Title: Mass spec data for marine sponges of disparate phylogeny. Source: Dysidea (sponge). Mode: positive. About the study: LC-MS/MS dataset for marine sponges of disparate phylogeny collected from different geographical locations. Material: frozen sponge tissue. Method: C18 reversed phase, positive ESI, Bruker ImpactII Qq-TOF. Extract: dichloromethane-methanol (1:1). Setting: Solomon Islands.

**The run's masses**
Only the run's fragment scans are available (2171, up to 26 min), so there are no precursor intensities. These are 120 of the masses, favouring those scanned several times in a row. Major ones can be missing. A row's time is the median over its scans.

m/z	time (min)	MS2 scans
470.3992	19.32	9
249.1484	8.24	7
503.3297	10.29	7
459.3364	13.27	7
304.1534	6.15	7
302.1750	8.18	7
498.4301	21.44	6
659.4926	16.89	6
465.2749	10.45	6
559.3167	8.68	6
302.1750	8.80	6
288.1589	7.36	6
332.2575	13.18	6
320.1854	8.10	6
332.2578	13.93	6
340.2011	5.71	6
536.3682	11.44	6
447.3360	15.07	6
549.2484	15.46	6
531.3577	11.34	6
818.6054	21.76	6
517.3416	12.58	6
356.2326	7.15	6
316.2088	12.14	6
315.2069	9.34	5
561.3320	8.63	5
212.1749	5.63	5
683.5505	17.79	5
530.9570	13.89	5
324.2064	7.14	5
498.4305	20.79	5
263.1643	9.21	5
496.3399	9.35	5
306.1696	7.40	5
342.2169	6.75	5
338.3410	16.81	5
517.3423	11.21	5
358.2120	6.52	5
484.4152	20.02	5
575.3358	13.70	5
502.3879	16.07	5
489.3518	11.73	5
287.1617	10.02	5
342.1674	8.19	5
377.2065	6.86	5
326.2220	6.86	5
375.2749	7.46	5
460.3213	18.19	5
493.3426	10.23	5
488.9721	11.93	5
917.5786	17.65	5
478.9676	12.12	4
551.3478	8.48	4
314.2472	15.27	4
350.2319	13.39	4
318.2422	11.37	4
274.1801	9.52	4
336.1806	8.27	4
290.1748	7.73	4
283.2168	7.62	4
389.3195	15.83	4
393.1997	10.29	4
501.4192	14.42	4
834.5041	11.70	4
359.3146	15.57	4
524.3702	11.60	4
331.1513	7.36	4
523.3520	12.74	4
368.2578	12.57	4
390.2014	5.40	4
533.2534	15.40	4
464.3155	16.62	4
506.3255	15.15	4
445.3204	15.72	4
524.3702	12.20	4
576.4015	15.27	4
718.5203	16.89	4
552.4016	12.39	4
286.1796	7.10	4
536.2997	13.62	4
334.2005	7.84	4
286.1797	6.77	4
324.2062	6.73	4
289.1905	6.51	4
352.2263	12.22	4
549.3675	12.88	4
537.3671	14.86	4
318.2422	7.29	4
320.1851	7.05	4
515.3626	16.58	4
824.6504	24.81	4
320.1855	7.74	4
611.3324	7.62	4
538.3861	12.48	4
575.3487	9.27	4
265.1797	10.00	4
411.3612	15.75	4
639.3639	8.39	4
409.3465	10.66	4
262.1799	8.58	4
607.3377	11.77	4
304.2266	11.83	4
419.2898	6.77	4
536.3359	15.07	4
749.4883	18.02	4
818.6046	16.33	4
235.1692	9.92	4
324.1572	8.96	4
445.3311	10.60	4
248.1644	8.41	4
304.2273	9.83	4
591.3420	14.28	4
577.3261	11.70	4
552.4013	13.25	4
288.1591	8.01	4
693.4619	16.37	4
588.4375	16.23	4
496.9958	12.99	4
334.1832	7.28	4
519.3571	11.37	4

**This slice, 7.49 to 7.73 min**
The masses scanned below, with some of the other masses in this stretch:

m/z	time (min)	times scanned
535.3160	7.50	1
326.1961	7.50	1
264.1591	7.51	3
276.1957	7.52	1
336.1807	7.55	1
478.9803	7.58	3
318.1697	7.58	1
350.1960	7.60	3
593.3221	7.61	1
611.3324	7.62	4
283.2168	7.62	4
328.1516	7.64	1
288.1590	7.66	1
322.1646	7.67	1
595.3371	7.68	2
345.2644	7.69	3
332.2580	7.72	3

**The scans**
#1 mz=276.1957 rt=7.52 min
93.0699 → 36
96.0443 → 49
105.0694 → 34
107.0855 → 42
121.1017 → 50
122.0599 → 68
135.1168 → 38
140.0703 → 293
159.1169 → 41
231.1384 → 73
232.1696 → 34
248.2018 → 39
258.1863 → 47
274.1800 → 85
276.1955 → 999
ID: Ion formula C17H26NO2+; adduct and structure open.

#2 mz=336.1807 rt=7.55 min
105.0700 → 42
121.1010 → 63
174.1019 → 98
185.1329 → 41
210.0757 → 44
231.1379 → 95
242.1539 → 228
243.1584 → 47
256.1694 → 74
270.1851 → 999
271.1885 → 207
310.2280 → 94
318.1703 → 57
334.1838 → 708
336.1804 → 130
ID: Low-mass fragments fit 174.1019 C10H12N3+. No formula scored well. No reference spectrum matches.

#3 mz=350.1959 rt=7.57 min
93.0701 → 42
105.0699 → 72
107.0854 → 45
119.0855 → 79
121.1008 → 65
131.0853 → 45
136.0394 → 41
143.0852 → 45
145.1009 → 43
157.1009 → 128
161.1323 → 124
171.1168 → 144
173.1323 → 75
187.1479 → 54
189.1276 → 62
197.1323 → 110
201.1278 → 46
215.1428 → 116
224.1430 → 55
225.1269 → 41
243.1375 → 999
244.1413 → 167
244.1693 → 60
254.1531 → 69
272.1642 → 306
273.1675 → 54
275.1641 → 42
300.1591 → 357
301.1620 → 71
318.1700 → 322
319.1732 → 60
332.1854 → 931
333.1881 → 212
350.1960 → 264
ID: Likely formula C19H27NO5 ([M+H]+, ion C19H28NO5+).

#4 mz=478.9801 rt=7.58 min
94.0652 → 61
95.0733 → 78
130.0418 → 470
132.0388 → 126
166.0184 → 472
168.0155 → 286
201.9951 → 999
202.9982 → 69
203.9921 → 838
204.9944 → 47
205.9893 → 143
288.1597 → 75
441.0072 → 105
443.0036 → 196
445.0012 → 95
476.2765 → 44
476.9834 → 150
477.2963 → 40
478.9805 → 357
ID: Precursor loses HCl to 443.0036. Low-mass fragments fit 94.0652 C6H8N+. No formula scored well. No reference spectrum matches.

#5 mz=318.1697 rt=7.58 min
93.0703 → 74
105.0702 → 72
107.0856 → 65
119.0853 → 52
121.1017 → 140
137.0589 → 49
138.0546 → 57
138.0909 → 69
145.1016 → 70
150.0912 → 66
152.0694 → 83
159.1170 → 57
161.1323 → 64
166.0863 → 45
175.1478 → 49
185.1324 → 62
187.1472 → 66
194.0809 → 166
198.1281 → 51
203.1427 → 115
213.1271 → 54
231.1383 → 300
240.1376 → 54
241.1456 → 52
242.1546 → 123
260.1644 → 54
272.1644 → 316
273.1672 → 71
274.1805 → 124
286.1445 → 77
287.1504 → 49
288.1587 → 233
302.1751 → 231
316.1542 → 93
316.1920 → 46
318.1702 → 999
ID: Ion formula probably C18H24NO4+.

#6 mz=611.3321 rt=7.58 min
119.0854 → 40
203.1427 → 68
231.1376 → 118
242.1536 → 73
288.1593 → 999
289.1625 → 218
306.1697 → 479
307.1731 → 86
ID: Ion formula probably C34H47N2O8+.

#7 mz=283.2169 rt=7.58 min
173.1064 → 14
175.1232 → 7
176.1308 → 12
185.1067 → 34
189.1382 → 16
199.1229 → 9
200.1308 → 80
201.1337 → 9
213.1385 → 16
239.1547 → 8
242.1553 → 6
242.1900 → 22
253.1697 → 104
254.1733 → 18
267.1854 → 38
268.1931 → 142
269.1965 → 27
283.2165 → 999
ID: Likely formula C19H26N2 ([M+H]+, ion C19H27N2+).

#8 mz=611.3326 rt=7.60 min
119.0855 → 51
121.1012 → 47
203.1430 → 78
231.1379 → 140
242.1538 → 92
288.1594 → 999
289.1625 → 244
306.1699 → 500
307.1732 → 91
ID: Ion formula probably C34H47N2O8+.

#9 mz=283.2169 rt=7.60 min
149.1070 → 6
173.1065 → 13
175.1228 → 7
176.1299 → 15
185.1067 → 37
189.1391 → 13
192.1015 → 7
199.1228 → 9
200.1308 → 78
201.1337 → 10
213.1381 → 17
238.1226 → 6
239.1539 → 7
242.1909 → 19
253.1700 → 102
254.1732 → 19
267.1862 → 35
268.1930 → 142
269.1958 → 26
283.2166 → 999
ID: Likely formula C19H26N2 ([M+H]+, ion C19H27N2+).

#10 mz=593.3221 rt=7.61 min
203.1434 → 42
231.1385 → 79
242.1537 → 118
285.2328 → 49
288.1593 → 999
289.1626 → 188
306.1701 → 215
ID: Ion formula probably C34H45N2O7+.

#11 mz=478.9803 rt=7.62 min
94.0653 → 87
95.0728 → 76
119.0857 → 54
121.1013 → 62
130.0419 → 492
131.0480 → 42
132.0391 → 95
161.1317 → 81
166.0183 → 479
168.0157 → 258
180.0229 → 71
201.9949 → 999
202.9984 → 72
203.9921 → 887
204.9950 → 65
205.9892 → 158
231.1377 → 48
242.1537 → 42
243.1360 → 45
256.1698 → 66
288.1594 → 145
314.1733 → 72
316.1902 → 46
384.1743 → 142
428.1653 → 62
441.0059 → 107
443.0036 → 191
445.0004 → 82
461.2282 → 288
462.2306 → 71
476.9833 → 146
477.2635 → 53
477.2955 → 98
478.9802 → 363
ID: Precursor loses HCl to 443.0036. Low-mass fragments fit 119.0857 C9H11+, 94.0653 C6H8N+. No formula scored well. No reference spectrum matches.

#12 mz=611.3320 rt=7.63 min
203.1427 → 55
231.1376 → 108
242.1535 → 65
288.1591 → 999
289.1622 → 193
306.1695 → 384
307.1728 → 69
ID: Ion formula probably C34H47N2O8+.

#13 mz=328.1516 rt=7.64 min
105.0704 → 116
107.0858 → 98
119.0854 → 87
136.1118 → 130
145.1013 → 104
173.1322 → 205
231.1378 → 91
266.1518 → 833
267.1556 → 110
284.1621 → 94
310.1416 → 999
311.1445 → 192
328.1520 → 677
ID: Precursor loses H2O to 310.1416. Ion formula probably C17H23NNaO4+.

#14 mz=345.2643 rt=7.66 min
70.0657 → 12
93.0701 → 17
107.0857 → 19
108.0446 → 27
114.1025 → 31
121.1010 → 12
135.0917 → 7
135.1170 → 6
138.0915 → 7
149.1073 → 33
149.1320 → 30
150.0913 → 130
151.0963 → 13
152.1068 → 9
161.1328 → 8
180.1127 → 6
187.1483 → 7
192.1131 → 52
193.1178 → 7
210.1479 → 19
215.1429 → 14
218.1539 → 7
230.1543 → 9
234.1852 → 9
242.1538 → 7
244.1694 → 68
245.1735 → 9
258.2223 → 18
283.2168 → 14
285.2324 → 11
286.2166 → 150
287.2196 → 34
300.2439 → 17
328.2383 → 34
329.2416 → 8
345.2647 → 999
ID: Ion formula probably C20H33N4O+.

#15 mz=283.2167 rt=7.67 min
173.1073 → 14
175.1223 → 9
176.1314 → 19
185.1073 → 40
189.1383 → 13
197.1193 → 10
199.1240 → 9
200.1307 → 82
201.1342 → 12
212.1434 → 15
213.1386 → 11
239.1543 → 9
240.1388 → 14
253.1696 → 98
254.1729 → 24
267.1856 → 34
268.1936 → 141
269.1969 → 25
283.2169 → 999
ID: Likely formula C19H26N2 ([M+H]+, ion C19H27N2+).

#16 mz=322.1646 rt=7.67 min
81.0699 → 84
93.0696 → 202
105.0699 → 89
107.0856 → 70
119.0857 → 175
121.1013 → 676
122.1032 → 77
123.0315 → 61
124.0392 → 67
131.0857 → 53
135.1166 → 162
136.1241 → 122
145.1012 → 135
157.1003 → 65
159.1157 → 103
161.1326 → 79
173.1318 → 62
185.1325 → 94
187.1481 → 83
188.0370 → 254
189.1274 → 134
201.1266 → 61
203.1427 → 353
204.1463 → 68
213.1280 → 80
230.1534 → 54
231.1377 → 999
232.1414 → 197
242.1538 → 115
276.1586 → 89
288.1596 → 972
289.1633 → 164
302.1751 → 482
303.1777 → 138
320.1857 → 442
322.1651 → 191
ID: Precursor loses C8H13NO5 to 119.0857. Low-mass fragments fit 145.1012 C11H13+, 119.0857 C9H11+, 105.0699 C8H9+, 93.0696 C7H9+, 81.0699 C6H9+. Formula candidates: C17H24NO5+ 0.65. If right, neutral C17H23NO5, [M+H]+. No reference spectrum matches.

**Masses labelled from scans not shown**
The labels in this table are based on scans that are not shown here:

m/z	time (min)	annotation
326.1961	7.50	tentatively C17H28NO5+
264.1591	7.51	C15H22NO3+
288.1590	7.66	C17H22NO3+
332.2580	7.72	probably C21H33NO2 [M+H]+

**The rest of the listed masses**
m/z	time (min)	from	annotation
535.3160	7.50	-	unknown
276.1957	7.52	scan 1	C17H26NO2+
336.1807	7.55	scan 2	unknown
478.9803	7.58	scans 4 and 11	unknown
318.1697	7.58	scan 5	tentatively C18H24NO4+
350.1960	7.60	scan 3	probably C19H27NO5 [M+H]+
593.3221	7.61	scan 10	tentatively C34H45N2O7+
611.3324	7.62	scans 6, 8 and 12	tentatively C34H47N2O8+
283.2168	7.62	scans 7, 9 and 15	probably C19H26N2 [M+H]+
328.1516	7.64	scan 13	tentatively C17H23NNaO4+
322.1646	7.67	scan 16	unknown
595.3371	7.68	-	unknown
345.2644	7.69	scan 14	tentatively C20H33N4O+